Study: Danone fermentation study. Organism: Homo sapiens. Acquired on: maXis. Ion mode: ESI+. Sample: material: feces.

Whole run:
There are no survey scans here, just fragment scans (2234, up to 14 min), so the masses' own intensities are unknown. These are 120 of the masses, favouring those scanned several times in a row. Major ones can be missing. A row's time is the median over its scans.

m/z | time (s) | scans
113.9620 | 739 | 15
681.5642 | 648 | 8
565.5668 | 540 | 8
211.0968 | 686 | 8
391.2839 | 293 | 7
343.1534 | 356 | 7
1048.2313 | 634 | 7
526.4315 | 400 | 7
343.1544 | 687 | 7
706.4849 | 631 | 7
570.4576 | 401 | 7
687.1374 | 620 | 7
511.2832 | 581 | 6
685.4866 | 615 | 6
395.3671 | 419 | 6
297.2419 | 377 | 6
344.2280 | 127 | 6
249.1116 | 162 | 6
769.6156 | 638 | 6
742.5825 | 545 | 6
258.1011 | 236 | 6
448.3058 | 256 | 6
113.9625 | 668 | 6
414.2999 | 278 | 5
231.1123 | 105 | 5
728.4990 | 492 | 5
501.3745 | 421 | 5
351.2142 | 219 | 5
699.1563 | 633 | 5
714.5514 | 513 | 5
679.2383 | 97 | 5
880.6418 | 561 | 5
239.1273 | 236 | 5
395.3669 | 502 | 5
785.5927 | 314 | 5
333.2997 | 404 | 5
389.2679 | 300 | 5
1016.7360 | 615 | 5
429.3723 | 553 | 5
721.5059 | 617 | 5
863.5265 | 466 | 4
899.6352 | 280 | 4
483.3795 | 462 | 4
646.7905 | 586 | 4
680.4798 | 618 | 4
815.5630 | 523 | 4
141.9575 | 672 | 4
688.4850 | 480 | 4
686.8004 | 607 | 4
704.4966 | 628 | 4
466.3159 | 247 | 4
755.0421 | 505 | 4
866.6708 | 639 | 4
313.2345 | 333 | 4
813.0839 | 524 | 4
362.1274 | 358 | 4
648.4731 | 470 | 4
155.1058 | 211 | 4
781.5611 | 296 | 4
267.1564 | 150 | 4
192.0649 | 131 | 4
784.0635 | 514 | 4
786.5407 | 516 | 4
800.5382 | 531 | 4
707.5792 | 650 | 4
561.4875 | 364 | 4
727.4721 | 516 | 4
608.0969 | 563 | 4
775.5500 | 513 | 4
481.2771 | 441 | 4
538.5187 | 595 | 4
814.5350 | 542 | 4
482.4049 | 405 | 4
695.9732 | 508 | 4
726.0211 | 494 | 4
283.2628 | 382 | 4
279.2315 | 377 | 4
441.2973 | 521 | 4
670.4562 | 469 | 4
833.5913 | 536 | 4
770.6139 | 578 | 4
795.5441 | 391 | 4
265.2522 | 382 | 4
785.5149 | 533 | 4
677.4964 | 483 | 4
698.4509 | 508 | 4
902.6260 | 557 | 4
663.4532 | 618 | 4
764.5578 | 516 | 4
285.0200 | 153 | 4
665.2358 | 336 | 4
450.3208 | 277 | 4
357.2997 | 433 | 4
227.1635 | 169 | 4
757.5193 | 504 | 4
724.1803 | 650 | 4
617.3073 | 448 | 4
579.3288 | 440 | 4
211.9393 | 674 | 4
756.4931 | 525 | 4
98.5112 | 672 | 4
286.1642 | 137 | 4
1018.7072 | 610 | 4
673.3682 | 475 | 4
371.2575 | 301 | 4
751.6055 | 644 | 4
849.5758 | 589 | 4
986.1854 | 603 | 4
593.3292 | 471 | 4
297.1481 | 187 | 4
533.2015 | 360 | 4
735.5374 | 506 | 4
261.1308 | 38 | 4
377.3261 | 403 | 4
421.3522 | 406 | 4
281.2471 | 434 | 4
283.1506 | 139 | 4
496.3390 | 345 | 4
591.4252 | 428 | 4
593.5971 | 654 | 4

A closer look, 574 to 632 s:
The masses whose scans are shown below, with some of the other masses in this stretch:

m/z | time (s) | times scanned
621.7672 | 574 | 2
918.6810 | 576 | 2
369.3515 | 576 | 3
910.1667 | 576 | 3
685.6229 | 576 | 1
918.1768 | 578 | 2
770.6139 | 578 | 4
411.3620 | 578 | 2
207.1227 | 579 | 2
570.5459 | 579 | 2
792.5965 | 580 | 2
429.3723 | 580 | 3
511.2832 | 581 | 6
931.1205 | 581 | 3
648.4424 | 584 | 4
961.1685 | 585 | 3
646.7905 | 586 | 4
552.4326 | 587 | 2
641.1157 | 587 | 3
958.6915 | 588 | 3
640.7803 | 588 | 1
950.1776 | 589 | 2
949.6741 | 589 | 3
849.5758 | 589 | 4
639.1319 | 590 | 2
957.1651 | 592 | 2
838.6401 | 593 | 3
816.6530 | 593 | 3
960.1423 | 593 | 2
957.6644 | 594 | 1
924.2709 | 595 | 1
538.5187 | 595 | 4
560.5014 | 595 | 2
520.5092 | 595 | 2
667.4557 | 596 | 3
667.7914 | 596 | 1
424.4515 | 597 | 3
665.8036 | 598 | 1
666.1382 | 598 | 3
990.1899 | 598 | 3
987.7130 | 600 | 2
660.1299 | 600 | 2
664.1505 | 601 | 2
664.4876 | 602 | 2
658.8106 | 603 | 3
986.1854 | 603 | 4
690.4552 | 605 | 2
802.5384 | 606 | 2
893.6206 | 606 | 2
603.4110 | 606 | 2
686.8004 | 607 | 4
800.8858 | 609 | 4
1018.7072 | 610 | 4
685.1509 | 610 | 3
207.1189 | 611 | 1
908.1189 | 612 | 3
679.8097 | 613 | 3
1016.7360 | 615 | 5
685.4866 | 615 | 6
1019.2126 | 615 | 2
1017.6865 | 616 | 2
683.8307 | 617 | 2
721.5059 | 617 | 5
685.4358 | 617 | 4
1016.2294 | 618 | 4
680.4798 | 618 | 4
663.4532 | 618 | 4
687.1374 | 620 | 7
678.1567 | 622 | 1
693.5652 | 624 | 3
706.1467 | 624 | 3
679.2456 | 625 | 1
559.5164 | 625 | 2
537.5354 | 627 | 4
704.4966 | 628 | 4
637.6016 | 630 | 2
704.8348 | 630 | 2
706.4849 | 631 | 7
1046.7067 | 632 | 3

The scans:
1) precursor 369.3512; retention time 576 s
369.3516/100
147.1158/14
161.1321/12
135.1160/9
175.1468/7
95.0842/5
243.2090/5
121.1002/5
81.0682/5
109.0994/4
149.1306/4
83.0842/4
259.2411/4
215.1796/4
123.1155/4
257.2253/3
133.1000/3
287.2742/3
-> Ion formula C27H45+; adduct and structure open.
Peak assignments: 369.3516: C27H45+ (precursor) | 259.2411: C19H31+ | 257.2253: C19H29+ | 243.2090: C18H27+ | 175.1468: C13H19+ | 161.1321: C12H17+ | 147.1158: C11H15+ | 135.1160: C10H15+ | 133.1000: C10H13+ | 123.1155: C9H15+ | 121.1002: C9H13+ | 95.0842: C7H11+ | 83.0842: C6H11+

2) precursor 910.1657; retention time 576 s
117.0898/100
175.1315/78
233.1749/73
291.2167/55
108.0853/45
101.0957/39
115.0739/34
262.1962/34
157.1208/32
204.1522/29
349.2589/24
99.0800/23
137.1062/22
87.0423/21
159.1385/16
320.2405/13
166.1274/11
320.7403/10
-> Small ions: 137.1062 C8H13N2+, 101.0957 C6H13O+, 99.0800 C6H11O+. Formula: undetermined. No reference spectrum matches.

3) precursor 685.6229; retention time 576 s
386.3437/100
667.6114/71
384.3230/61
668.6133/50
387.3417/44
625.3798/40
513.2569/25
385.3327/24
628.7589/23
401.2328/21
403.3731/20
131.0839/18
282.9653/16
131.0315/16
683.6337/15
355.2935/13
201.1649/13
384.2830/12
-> Tentative composition C44H81N2O3+.

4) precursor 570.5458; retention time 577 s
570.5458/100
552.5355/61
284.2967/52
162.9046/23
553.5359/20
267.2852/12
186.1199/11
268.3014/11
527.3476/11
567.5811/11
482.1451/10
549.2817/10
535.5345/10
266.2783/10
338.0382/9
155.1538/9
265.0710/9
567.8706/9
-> Tentative composition C35H72NO4+.

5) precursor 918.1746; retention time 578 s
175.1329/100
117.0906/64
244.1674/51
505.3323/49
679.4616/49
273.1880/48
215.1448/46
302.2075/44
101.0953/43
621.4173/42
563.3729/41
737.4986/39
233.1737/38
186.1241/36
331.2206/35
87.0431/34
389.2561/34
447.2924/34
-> Small ions: 117.0906 C6H13O2+, 101.0953 C6H13O+, 87.0431 C4H7O2+. Formula: undetermined. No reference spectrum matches.

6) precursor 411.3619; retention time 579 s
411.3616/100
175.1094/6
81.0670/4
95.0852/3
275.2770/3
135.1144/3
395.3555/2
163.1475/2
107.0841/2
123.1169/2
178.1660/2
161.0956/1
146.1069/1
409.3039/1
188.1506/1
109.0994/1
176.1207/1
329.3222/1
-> Tentative composition C29H47O+.

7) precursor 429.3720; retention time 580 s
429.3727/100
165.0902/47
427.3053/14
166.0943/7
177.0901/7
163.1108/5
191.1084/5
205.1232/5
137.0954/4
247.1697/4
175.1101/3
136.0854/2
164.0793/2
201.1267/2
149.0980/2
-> Ion formula C29H49O2+; adduct and structure open. A better scan would help confirm this.
Peak assignments: 429.3727: C29H49O2+ (precursor) | 201.1267: C14H17O+ | 177.0901: C11H13O2+ | 175.1101: C12H15O+ | 165.0902: C10H13O2+ | 163.1108: C11H15O+ | 137.0954: C9H13O+

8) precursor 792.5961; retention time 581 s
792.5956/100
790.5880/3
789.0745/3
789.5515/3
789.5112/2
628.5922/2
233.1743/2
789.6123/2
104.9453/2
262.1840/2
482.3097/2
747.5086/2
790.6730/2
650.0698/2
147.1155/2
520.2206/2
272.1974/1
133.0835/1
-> Ion formula C44H83NNaO9+; adduct and structure open. This ion alone may not settle the call.

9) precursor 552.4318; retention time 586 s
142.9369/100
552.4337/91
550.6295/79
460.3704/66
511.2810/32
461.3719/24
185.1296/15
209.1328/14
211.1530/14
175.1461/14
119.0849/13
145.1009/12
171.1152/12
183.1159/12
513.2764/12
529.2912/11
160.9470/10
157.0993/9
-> Small ions: 171.1152 C13H15+, 145.1009 C11H13+, 119.0849 C9H11+. Formula: undetermined. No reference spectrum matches.

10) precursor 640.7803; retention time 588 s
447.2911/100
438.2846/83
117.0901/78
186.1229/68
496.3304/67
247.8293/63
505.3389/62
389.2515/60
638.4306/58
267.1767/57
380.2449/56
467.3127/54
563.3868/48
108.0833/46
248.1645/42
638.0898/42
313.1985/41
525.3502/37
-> Small ions: 117.0901 C6H13O2+. Formula: undetermined. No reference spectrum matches.

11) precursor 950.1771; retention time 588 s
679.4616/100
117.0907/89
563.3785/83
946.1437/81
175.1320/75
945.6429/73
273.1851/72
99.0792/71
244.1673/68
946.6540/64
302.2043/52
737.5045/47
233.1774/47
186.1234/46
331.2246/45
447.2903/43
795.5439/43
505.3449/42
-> Small ions: 117.0907 C6H13O2+. Formula: undetermined. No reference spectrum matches.

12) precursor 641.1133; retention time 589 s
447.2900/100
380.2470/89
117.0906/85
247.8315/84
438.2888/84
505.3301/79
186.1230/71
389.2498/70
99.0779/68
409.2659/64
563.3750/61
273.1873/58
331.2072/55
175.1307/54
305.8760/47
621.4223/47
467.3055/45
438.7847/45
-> Tentative composition C30H25O16+. A better scan would help confirm this. Some main peaks are unassigned, so the spectrum may be mixed.

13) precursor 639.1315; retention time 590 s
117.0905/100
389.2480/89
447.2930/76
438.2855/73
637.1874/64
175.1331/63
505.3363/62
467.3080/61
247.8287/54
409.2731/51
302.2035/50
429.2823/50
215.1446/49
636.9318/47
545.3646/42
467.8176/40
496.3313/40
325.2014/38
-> Small ions: 117.0905 C6H13O2+. Formula: undetermined. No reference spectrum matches.

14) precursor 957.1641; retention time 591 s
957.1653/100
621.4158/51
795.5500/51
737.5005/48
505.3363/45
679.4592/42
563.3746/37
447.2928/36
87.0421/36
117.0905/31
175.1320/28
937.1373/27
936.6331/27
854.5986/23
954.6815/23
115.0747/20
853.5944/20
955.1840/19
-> Small ions: 117.0905 C6H13O2+, 115.0747 C6H11O2+. Formula: undetermined. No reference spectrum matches.

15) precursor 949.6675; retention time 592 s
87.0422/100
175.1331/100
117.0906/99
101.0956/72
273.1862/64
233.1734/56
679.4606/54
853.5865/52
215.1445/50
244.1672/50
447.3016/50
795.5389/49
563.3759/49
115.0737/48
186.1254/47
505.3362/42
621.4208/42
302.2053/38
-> Small ions: 117.0906 C6H13O2+, 101.0956 C6H13O+. Formula: undetermined. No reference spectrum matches.

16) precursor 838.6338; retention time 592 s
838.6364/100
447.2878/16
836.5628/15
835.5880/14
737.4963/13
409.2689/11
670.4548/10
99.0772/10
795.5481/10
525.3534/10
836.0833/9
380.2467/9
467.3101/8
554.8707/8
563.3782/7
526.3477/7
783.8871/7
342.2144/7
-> Ion formula C46H89NNaO10+; adduct and structure open. This ion alone may not settle the call.

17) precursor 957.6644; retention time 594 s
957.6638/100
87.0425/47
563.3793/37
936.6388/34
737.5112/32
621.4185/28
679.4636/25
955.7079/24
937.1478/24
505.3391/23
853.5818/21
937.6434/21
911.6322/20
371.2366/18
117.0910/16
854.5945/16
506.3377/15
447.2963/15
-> Small ions: 117.0910 C6H13O2+. Formula: undetermined. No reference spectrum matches.

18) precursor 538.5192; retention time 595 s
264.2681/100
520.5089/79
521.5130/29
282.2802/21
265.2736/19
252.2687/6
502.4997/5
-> C34H67NO3, seen as [M+H]+: Cer 18:1;O2/16:0.
Peak assignments: 264.2681: C18H34N+

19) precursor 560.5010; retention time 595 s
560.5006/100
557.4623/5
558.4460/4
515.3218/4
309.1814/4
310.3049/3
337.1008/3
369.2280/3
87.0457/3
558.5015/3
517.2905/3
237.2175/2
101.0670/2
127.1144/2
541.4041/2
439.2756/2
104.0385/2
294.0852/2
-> Appears at about the same time as scan 18, and together they fit one molecule, C34H67NO3, as [M+H]+ there and [M+Na]+ here. Without that clue: Tentative composition C36H66NO3+. A better scan would help confirm this.

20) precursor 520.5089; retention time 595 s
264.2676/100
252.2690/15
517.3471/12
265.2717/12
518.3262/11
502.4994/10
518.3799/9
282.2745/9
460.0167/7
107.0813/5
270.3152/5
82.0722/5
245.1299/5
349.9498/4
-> Appears at about the same time as scan 18, and together they fit one molecule, C34H67NO3, as [M+H]+ there and [M+H-H2O]+ here. That would make the ion C34H66NO2+.
Peak assignments: 270.3152: C18H40N+ | 264.2676: C18H34N+

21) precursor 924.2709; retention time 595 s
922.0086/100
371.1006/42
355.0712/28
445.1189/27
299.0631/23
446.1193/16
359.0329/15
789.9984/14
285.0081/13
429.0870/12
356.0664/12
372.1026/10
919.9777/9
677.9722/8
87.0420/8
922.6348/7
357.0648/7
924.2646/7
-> Reads as siloxane background ion. A better scan would help confirm this.

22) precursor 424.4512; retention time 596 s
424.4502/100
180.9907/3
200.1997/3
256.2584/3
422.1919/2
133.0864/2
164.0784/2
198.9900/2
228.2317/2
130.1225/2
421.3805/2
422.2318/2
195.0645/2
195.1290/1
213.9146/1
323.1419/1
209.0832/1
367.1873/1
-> Tentative composition C28H58NO+. A better scan would help confirm this.

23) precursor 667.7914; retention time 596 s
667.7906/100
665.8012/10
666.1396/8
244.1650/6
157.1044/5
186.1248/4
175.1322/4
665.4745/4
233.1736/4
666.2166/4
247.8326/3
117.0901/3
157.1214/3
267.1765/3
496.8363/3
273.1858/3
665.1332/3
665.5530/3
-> Reads as inorganic or metal-containing ion. A better scan would help confirm this.

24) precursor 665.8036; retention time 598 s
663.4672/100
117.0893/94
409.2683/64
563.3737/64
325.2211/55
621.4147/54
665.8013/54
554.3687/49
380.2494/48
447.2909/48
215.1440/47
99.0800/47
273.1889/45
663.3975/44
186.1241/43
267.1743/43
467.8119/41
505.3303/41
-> Reads as inorganic or metal-containing ion. A better scan would help confirm this.

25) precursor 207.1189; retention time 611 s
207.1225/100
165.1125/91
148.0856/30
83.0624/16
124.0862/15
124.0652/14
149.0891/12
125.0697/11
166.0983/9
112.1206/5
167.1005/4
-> Small ions: 124.0862 C6H10N3+. Formula: undetermined. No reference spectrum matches.

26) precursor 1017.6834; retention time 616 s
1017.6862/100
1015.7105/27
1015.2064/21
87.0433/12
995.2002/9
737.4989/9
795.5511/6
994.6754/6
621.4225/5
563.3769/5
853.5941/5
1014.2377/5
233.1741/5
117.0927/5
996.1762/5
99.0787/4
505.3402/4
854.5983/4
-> Small ions: 87.0433 C4H7O2+. Formula: undetermined. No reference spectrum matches.

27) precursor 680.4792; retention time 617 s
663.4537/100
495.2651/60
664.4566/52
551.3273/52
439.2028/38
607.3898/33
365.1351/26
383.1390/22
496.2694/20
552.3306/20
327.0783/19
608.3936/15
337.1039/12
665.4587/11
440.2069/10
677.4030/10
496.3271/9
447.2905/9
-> Tentative composition C42H67NO4P+. Class: Organic phosphoric acids and derivatives.
Peak assignments: 664.4566: C42H65O4P+• | 607.3898: C38H56O4P+ | 551.3273: C34H48O4P+ | 495.2651: C30H40O4P+ | 439.2028: C26H32O4P+ | 383.1390: C22H24O4P+

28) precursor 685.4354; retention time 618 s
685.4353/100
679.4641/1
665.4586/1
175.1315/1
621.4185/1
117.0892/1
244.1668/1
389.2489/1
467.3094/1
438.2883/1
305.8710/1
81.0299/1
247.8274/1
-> Tentative composition C42H63NaO4P+. This ion alone may not settle the call.

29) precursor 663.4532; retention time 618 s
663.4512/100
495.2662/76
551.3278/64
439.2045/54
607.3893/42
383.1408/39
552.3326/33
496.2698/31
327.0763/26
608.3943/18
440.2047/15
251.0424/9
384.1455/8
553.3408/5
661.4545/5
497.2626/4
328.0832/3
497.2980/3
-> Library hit: Tris(2,4-di-tert-butylphenyl)phosphate; C42H63O4P; [M+H]+; CC(C)(C)c1ccc(OP(=O)(Oc2ccc(C(C)(C)C)cc2C(C)(C)C)Oc2ccc(C(C)(C)C)cc2C(C)(C)C)c(C(C)(C)C)c1.
Peak assignments: 663.4512: C42H64O4P+ (precursor) | 607.3893: C38H56O4P+ | 553.3408: C34H50O4P+ | 552.3326: C34H49O4P+• | 551.3278: C34H48O4P+ | 327.0763: C18H16O4P+

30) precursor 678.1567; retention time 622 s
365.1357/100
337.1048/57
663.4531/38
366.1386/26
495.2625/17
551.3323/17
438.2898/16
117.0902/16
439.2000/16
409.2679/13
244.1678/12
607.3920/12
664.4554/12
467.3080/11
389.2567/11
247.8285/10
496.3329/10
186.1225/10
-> Small ions: 117.0902 C6H13O2+. Formula: undetermined. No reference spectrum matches.

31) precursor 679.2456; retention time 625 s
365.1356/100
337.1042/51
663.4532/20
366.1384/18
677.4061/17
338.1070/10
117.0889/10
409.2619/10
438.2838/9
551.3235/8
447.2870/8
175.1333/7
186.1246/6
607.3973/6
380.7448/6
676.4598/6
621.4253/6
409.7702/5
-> Tentative composition C35H35N8O5S+. A better scan would help confirm this.
Possible structures for C35H34N8O5S [M+H]+ (probability): [C-]#[N+]C(=Cc1cc2c(s1)-c1ccc(N(C)CCOC(=O)NCc3ccc(COc4nc(N)nc5nc[nH]c45)cc3)cc1C2(C)C)C(=O)OC, p=0.13 | COC(=O)C(C#N)=Cc1cc2c(s1)-c1ccc(N(C)CCOC(=O)NCc3ccc(COc4nc(N)nc5nc[nH]c45)cc3)cc1C2(C)C, p=0.08 | not listed, p=0.79

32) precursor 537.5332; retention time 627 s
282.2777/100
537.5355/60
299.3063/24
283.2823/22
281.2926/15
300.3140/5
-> [M+H]+ of C34H68N2O2; a weak lead is N-[2-(hexadecanoylamino)ethyl]hexadecanamide, CCCCCCCCCCCCCCCC(=O)NCCNC(=O)CCCCCCCCCCCCCCC or something close to it. A better scan would help confirm this.
Peak assignments: 537.5355: C34H69N2O2+ (precursor) | 282.2777: C18H36NO+ | 281.2926: C18H37N2+

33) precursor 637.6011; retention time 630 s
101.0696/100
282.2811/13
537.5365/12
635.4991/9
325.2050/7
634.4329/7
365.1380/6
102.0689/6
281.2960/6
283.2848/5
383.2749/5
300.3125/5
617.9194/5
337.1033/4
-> Reads as inorganic or metal-containing ion. A better scan would help confirm this.

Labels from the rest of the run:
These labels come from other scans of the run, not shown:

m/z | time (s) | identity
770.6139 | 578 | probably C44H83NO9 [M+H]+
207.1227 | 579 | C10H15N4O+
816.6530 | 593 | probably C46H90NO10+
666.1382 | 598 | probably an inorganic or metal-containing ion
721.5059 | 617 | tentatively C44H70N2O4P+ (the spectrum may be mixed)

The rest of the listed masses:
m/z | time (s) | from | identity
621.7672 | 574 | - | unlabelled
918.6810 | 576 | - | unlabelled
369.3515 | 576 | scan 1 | C27H45+
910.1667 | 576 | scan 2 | unlabelled
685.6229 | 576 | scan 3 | tentatively C44H81N2O3+
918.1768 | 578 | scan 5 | unlabelled
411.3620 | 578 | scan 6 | tentatively C29H47O+
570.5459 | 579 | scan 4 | tentatively C35H72NO4+
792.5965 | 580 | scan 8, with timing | probably [M+Na]+ of the molecule that gives 770.6139 (C44H83NO9)
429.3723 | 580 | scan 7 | probably C29H49O2+
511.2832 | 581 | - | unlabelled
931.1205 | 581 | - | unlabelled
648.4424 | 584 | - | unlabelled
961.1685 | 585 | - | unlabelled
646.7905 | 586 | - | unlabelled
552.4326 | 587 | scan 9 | unlabelled
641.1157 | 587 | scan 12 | tentatively C30H25O16+ (the spectrum may be mixed)
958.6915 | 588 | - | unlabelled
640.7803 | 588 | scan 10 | unlabelled
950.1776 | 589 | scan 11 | unlabelled
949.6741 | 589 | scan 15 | unlabelled
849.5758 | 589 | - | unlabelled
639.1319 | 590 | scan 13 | unlabelled
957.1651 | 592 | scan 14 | unlabelled
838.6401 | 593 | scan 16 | probably C46H89NNaO10+
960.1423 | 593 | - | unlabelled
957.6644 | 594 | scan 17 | unlabelled
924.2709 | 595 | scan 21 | probably a siloxane background ion
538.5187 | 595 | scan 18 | putatively Cer 18:1;O2/16:0, C34H67NO3 [M+H]+
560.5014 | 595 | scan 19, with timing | tentatively C36H66NO3+, though it may just be [M+Na]+ of the molecule that gives 538.5187 (putatively Cer 18:1;O2/16:0)
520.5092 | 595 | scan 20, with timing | probably [M+H-H2O]+ of the molecule that gives 538.5187 (putatively Cer 18:1;O2/16:0)
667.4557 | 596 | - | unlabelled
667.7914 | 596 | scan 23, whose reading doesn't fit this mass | unlabelled
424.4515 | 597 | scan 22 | tentatively C28H58NO+
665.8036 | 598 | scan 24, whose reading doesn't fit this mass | unlabelled
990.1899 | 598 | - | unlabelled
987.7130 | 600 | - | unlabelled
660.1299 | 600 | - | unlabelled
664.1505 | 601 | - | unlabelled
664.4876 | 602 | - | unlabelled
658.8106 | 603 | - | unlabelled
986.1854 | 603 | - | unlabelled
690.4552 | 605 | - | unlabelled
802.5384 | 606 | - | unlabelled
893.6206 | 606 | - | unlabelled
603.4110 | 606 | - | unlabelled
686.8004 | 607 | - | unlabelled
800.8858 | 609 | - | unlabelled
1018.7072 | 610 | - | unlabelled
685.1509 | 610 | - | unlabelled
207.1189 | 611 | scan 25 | unlabelled
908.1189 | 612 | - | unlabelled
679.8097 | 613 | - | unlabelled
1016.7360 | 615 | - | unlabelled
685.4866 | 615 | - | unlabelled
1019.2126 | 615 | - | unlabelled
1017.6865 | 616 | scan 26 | unlabelled
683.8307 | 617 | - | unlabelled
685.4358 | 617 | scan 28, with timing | probably [M+Na]+ of the molecule that gives 663.4532 (putatively Tris(2,4-di-tert-butylphenyl)phosphate), usually a lab contaminant
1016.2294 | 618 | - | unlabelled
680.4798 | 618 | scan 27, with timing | probably [M+NH4]+ of the molecule that gives 663.4532 (putatively Tris(2,4-di-tert-butylphenyl)phosphate), usually a lab contaminant
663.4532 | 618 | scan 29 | putatively Tris(2,4-di-tert-butylphenyl)phosphate, C42H63O4P [M+H]+, usually a lab contaminant
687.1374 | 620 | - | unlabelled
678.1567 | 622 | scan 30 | unlabelled
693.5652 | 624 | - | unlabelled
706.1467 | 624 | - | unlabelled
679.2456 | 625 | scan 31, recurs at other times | tentatively C35H35N8O5S+ (perhaps background, or a peak's tail)
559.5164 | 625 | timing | probably [M+Na]+ of the molecule that gives 537.5354 (tentatively N-[2-(hexadecanoylamino)ethyl]hexadecanamide or an isomer), usually a lab contaminant
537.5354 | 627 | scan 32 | tentatively N-[2-(hexadecanoylamino)ethyl]hexadecanamide or an isomer, C34H68N2O2 [M+H]+, usually a lab contaminant
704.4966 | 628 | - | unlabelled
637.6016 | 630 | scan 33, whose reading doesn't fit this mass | unlabelled
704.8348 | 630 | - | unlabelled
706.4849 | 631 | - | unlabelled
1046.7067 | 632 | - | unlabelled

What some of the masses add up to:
- At 578 s, 2 masses probably come from one molecule, C44H83NO9: 770.6139 [M+H]+ and 792.5965 [M+Na]+.
- At 595 s, 2 masses probably come from one molecule, putatively Cer 18:1;O2/16:0 (C34H67NO3): 538.5187 [M+H]+ and 520.5092 [M+H-H2O]+.
- At 618 s, 3 masses probably come from one molecule, putatively Tris(2,4-di-tert-butylphenyl)phosphate (C42H63O4P), usually a lab contaminant: 663.4532 [M+H]+, 685.4358 [M+Na]+ and 680.4798 [M+NH4]+.
- At 627 s, 2 masses probably come from one molecule, tentatively N-[2-(hexadecanoylamino)ethyl]hexadecanamide or an isomer (C34H68N2O2), usually a lab contaminant: 537.5354 [M+H]+ and 559.5164 [M+Na]+.